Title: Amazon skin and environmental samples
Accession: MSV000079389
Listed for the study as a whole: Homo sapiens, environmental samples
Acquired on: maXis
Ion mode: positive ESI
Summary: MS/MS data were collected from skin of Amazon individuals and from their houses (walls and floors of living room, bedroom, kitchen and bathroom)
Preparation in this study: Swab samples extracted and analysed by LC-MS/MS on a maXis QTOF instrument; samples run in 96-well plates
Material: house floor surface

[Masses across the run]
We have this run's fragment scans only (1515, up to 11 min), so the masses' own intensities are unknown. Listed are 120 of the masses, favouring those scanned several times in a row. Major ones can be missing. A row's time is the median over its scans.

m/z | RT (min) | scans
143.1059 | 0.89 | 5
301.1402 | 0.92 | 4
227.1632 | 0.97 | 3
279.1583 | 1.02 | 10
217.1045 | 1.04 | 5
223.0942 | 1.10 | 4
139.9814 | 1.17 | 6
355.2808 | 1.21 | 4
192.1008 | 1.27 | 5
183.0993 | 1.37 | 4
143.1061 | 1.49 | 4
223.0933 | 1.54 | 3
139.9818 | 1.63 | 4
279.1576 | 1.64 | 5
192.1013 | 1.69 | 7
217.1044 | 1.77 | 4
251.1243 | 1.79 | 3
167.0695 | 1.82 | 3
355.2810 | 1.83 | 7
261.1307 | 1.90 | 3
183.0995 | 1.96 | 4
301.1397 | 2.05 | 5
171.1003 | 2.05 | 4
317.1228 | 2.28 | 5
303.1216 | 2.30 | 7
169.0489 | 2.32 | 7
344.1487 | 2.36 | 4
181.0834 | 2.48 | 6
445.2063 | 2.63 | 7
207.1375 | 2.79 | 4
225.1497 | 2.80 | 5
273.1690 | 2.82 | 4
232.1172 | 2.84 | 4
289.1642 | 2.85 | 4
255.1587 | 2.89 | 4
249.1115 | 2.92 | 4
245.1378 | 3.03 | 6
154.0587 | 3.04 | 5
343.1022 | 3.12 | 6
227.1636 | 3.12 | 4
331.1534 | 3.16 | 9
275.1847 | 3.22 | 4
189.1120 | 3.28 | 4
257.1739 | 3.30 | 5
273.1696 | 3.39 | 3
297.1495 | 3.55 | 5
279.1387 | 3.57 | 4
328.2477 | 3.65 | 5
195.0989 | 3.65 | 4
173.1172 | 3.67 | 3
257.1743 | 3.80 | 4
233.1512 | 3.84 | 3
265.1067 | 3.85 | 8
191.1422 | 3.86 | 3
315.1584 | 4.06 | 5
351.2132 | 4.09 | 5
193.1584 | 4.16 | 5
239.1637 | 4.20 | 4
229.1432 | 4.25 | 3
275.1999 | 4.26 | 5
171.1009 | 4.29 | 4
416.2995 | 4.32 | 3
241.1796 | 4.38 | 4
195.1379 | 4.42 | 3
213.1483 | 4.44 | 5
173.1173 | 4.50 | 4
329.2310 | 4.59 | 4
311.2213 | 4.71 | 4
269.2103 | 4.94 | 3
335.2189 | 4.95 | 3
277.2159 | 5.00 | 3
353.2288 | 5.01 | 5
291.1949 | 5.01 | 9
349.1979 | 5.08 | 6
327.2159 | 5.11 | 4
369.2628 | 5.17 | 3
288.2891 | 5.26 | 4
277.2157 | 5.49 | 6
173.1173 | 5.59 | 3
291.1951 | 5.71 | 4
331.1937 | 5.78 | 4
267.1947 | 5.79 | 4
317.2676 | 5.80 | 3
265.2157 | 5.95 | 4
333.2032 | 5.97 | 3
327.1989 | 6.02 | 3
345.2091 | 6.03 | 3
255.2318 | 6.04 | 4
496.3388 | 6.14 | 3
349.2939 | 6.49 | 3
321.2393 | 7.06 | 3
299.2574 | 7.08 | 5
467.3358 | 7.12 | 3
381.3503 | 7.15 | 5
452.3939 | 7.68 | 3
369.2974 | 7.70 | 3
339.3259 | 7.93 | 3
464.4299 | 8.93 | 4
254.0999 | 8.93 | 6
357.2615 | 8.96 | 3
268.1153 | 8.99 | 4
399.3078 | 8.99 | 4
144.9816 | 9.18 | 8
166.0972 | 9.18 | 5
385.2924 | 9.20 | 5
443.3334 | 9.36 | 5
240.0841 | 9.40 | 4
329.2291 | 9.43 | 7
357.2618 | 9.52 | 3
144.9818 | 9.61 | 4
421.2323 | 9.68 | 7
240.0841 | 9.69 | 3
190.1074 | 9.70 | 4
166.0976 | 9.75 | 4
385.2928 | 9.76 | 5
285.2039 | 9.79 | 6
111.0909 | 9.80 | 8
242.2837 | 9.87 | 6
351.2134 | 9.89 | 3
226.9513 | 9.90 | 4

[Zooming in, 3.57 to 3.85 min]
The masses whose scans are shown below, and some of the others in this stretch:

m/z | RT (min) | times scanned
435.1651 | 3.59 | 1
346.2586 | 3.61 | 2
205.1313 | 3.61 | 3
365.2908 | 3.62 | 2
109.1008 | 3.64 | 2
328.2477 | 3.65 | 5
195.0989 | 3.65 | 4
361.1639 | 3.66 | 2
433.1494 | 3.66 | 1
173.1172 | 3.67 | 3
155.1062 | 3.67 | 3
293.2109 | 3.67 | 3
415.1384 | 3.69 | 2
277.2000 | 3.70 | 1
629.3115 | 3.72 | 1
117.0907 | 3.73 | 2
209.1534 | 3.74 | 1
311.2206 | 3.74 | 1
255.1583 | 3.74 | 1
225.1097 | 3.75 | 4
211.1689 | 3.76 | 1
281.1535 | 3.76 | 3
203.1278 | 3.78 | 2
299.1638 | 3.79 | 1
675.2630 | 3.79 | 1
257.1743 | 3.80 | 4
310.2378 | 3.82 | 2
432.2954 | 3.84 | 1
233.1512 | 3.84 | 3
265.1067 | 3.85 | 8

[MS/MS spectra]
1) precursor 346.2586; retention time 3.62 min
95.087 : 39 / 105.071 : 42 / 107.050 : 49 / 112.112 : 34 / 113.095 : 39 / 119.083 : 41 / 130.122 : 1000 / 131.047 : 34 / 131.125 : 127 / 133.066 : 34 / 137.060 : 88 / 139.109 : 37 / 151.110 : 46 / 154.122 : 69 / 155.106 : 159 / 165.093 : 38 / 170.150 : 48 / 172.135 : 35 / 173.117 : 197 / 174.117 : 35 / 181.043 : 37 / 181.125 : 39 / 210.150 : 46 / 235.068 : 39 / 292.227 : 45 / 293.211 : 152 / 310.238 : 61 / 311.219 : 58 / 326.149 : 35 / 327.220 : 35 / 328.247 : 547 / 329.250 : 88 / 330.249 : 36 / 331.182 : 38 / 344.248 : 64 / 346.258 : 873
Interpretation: Ion C18H36NO5+, likely [M+H]+ of C18H35NO5; structure open.
Fragment ions:
- 346.258: C18H36NO5+ (precursor)
- 328.247: C18H34NO4+ loss of H2O
- 310.238: C18H32NO3+ loss of 2 H2O
- 293.211: C18H29O3+ loss of 2 H2O + NH3
- 292.227: C18H30NO2+ loss of 3 H2O
- 173.117: C9H17O3+
- 155.106: C9H15O2+
- 154.122: C9H16NO+
- 137.060: C8H9O2+
- 130.122: C7H16NO+
- 107.050: C7H7O+

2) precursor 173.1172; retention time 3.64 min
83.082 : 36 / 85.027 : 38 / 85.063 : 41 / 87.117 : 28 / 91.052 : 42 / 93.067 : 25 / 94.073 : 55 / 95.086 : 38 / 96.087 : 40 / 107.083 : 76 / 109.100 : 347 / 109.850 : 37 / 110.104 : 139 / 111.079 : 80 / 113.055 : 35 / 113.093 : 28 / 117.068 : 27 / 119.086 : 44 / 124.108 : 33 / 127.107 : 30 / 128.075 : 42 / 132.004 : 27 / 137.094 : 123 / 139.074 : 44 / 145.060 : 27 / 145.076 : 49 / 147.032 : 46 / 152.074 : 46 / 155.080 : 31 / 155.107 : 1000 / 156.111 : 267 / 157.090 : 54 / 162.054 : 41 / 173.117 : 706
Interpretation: Ion C9H17O3+, likely [M+H]+ of C9H16O3; structure open. This scan alone may not settle the call.
Candidates for C9H16O3 [M+H]+, with the chance of each:
- 4-oxononanoic acid, CCCCCC(=O)CCC(=O)O 16%
- 6-(2-hydroxybutyl)oxan-2-one, CCC(O)CC1CCCC(=O)O1 5%
- none of these 79%
Fragment ions:
- 173.117: C9H17O3+ (precursor)
- 155.107: C9H15O2+ loss of H2O
- 139.074: C8H11O2+
- 119.086: C9H11+ loss of 3 H2O

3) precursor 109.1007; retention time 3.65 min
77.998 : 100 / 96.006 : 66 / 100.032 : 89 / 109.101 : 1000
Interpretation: The ion is C8H13+. Possibly formed in the source.

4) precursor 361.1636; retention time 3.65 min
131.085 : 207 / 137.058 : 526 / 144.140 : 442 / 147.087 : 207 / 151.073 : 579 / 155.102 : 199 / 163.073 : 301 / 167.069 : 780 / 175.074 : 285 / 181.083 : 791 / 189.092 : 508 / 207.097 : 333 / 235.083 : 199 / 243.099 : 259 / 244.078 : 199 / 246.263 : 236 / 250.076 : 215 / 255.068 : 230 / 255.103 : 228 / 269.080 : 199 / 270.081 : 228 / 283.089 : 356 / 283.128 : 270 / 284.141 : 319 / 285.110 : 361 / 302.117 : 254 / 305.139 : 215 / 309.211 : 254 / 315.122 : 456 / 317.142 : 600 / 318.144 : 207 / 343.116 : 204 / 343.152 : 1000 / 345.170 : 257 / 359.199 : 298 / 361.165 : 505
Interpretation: Best ion formula, uncertain: C20H25O6+. Much of the strong signal is not assigned to this ion.

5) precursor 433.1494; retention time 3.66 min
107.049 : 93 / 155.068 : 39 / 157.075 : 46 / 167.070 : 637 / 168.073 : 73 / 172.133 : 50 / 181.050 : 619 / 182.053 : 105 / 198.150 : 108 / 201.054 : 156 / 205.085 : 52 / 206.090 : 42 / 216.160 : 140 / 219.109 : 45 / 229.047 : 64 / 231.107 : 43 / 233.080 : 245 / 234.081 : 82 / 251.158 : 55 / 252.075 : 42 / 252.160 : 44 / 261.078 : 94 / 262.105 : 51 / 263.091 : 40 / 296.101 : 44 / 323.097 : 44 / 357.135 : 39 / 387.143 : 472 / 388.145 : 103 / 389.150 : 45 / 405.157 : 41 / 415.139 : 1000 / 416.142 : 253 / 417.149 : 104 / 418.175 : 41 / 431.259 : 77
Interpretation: Ion C22H25O9+, likely [M+H]+ of C22H24O9; structure open.
Fragment ions:
- 415.139: C22H23O8+ loss of H2O
- 387.143: C21H23O7+ loss of CH2O2
- 263.091: C14H15O5+
- 233.080: C13H13O4+
- 205.085: C12H13O3+
- 201.054: C12H9O3+
- 181.050: C9H9O4+
- 167.070: C9H11O3+
- 107.049: C7H7O+

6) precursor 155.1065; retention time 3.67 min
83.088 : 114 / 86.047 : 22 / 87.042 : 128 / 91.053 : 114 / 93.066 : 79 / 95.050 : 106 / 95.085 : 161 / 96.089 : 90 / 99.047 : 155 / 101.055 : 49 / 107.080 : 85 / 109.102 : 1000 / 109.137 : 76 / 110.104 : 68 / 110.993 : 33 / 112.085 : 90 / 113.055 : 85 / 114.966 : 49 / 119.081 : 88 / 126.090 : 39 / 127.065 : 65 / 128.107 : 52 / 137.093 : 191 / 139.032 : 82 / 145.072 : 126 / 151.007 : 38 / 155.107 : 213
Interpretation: The ion is C9H15O2+.
Candidates for C9H14O2 [M+H]+, with the chance of each:
- 5-pentyl-3H-furan-2-one, CCCCCC1=CCC(=O)O1 12%
- (2-Hydroxymethyl-cyclohexyl)-acetic acid lactone, O=C1CC2CCCCC2CO1 5%
- Boschnialactone, CC1CCC2CC(=O)OCC12 4%
- none of these 79%
Fragment ions:
- 155.107: C9H15O2+ (precursor)
- 109.102: C8H13+ loss of CH2O2
- 95.085: C7H11+ loss of C2H4O2
- 95.050: C6H7O+ loss of C3H8O

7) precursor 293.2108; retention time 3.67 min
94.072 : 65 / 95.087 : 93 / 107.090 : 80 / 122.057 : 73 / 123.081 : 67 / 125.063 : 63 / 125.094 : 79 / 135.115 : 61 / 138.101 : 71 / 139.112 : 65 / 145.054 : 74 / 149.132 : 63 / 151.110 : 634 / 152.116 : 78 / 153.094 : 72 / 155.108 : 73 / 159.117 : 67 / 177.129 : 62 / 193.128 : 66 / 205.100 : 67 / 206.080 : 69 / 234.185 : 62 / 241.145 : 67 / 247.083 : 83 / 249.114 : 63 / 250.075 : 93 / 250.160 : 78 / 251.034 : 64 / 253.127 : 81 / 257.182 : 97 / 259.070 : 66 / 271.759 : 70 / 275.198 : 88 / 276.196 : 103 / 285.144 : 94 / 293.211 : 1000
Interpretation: The ion is C18H29O3+. This scan alone may not settle the call.

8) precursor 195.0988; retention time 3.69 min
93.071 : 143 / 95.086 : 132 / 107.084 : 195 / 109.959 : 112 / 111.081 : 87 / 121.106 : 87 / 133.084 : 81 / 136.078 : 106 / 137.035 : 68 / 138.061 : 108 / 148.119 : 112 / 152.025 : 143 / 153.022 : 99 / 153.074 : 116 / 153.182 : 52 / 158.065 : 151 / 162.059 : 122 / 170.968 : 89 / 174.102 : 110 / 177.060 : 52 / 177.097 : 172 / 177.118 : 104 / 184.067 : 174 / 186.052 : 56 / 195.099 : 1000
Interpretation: Appears at about the same time as scan 2, and the two masses fit one molecule, C9H16O3, as [M+H]+ there and [M+Na]+ here. That would make the ion C9H16NaO3+.

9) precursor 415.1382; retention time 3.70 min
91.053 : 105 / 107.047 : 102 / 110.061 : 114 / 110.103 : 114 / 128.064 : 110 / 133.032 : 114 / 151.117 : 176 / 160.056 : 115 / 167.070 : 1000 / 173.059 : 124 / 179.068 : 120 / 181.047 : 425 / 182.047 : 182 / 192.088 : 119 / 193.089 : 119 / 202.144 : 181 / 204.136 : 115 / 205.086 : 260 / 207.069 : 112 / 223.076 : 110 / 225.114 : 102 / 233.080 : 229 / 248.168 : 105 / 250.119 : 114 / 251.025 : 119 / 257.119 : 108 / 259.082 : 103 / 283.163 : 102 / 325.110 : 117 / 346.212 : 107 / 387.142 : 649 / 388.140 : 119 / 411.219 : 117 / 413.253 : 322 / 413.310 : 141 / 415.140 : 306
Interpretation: Appears at about the same time as scan 5, and the two masses fit one molecule, C22H24O9, as [M+H]+ there and [M+H-H2O]+ here. The ion is then C22H23O8+.

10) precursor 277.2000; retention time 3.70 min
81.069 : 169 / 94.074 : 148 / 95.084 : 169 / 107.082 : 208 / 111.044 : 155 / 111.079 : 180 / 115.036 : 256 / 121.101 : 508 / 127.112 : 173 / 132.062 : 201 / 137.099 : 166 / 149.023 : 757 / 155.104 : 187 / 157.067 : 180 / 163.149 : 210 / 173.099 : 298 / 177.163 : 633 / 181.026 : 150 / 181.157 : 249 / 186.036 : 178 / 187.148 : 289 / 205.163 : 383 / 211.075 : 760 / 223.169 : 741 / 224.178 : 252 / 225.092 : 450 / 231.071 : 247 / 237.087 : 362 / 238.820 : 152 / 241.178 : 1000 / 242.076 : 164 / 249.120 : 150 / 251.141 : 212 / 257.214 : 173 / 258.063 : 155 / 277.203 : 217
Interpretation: Precursor loses 2 H2O to 241.178, 3 H2O to 223.169. Low-mass fragments fit 163.149 C12H19+, 121.101 C9H13+. No confident formula. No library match.

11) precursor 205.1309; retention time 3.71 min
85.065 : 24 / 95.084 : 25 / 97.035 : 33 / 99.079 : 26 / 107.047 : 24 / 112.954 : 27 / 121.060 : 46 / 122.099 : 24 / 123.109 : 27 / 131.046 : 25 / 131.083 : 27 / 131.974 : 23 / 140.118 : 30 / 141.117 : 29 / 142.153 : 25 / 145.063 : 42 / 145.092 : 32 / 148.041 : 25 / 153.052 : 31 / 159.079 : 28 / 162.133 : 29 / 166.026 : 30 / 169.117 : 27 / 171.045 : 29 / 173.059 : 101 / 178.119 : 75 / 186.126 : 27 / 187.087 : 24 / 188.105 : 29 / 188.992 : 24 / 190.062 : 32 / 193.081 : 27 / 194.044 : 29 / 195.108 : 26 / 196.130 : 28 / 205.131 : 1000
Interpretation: Best ion formula, uncertain: C10H18N2NaO+. This scan alone may not settle the call.

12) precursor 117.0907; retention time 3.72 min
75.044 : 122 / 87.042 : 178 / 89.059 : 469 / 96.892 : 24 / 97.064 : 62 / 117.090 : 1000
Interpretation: Precursor loses C2H4 to 89.059, C3H6 to 75.044. Low-mass fragments fit 89.059 C4H9O2+, 75.044 C3H7O2+. Possible markers: 89.059 (polyethylene glycol unit). No confident formula. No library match.

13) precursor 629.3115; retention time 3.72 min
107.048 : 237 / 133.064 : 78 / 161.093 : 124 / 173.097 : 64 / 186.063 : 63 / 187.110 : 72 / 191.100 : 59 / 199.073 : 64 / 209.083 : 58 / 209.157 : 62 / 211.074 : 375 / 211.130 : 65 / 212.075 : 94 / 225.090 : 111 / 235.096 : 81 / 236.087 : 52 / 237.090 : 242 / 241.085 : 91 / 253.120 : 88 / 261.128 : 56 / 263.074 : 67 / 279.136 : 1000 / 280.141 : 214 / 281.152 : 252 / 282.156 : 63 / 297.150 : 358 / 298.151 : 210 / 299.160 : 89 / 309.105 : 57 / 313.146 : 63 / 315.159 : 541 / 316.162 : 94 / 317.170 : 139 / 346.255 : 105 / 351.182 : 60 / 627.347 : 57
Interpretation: The ion is C38H45O8+. This ion alone may not settle the call.
Fragment ions:
- 351.182: C19H27O6+
- 315.159: C19H23O4+
- 297.150: C19H21O3+
- 281.152: C19H21O2+
- 261.128: C19H17O+
- 241.085: C15H13O3+
- 237.090: C16H13O2+
- 235.096: C13H15O4+
- 225.090: C15H13O2+
- 211.074: C14H11O2+
- 133.064: C9H9O+
- 107.048: C7H7O+

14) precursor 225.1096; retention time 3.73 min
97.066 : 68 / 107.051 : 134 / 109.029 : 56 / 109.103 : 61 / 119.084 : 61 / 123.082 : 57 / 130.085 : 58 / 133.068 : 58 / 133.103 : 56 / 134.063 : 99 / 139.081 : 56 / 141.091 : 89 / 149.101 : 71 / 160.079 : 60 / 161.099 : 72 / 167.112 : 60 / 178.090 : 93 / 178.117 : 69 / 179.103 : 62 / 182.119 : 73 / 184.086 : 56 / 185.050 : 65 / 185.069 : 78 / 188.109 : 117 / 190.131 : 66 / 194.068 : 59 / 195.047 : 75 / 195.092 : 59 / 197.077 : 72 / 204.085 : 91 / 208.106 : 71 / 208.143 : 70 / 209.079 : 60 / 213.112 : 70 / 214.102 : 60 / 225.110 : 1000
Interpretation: The ion is C10H18NaO4+. This ion alone may not settle the call.

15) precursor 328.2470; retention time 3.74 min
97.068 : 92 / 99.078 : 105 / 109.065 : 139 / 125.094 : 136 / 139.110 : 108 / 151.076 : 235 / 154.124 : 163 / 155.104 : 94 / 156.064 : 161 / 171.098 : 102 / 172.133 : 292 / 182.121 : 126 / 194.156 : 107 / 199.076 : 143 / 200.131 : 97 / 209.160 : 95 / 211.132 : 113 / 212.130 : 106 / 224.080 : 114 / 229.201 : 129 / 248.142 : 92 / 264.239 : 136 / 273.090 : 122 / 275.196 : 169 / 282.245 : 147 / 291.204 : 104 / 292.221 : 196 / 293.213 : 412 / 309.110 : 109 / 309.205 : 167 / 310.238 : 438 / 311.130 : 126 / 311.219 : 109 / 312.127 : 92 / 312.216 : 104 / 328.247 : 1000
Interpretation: Best ion formula, uncertain: C18H34NO4+.

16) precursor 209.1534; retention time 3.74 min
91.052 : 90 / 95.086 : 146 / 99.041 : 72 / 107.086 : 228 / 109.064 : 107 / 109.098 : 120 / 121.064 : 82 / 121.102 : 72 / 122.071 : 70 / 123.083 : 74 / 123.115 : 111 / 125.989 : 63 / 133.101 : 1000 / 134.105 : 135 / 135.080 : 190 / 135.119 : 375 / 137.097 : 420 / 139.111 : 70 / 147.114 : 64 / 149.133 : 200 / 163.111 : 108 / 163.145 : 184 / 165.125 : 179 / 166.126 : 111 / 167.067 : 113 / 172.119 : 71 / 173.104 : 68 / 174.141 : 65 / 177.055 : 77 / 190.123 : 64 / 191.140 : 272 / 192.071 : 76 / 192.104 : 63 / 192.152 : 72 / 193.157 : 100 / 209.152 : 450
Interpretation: The ion is C13H21O2+. This scan alone may not settle the call.

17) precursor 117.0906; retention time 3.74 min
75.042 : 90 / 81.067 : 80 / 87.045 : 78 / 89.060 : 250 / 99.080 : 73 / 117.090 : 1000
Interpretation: Ion C6H13O2+, likely [M+H]+ of C6H12O2; structure open. Likely class: Fatty Acyls.
Candidates for C6H12O2 [M+H]+, with the chance of each:
- hexanoate, CCCCCC(=O)O 37%
- 4-Methylvaleric acid, CC(C)CCC(=O)O 7%
- 2-Methylvaleric Acid, CCCC(C)C(=O)O 4%
- 2,2-dimethylbutyric acid, CCC(C)(C)C(=O)O 3%
- 2-ethylbutyric acid, CCC(CC)C(=O)O 3%
- none of these 46%
Fragment ions:
- 117.090: C6H13O2+ (precursor)
- 99.080: C6H11O+ loss of H2O
- 89.060: C4H9O2+ loss of C2H4
- 87.045: C4H7O2+ loss of C2H6

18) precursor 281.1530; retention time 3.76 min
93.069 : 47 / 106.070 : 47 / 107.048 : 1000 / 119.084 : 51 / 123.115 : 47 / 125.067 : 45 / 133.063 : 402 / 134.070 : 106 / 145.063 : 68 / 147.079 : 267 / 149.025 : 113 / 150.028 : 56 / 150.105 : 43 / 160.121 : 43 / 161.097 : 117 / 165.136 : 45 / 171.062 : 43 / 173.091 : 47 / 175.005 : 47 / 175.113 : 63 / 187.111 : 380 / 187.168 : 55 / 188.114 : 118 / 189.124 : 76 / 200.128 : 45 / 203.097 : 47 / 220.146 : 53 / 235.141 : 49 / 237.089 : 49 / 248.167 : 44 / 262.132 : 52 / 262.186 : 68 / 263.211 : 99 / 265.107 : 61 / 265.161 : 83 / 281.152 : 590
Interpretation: Best ion formula, uncertain: C19H21O2+.
Fragment ions:
- 281.152: C19H21O2+ (precursor)
- 187.111: C13H15O+ loss of C6H6O
- 175.113: C12H15O+
- 161.097: C11H13O+
- 147.079: C10H11O+
- 107.048: C7H7O+

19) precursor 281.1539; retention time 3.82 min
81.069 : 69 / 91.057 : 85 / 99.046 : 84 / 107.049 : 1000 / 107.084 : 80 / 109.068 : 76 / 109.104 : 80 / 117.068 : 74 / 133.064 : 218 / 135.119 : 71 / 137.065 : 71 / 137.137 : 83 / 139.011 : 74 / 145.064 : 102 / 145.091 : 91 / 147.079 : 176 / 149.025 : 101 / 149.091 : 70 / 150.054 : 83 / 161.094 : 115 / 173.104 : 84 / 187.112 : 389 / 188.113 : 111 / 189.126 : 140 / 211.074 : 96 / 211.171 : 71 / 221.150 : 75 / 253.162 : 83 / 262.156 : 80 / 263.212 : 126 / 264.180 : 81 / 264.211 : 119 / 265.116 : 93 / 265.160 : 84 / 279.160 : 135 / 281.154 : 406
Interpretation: The ion is C19H21O2+.
Fragment ions:
- 281.154: C19H21O2+ (precursor)
- 211.074: C14H11O2+ loss of C5H10
- 189.126: C13H17O+ loss of C6H4O
- 187.112: C13H15O+ loss of C6H6O
- 145.064: C10H9O+
- 133.064: C9H9O+
- 107.049: C7H7O+
- 81.069: C6H9+

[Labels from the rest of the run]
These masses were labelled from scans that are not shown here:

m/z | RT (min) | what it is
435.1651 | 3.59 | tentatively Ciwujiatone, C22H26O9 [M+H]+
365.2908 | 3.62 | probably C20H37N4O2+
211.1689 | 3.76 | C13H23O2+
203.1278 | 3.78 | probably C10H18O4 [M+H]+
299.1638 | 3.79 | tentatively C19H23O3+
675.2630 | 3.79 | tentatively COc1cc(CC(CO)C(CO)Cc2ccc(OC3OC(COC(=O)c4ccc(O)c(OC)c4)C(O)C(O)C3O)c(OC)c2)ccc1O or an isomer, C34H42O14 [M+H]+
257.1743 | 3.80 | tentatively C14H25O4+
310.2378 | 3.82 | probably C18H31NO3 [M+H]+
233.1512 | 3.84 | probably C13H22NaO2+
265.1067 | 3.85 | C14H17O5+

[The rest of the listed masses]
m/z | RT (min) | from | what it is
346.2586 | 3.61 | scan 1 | probably C18H35NO5 [M+H]+
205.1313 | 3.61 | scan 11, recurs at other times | tentatively C10H18N2NaO+ (perhaps background, or a peak's tail)
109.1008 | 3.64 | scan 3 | probably C8H13+
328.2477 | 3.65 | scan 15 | tentatively C18H34NO4+
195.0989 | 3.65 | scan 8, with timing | probably [M+Na]+ of the molecule that gives 173.1172 (C9H16O3)
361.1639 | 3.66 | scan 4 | tentatively C20H25O6+ (the spectrum may be mixed)
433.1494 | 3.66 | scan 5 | probably C22H24O9 [M+H]+
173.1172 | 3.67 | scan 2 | probably C9H16O3 [M+H]+
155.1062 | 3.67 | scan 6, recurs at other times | C9H15O2+ (perhaps background, or a peak's tail)
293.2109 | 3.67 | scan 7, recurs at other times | probably C18H29O3+ (perhaps background, or a peak's tail)
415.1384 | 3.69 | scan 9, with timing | probably [M+H-H2O]+ of the molecule that gives 433.1494 (C22H24O9)
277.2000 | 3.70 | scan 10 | no label
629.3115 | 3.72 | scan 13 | probably C38H45O8+
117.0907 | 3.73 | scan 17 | probably C6H12O2 [M+H]+
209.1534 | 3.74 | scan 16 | probably C13H21O2+
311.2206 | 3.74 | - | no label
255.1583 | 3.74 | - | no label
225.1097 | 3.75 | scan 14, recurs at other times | probably C10H18NaO4+ (perhaps background, or a peak's tail)
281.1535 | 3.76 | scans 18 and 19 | tentatively C19H21O2+
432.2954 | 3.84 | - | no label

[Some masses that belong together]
- At 3.66 min, 2 masses probably come from one molecule, C22H24O9: 433.1494 [M+H]+ and 415.1384 [M+H-H2O]+.
- At 3.67 min, 2 masses probably come from one molecule, C9H16O3: 173.1172 [M+H]+ and 195.0989 [M+Na]+.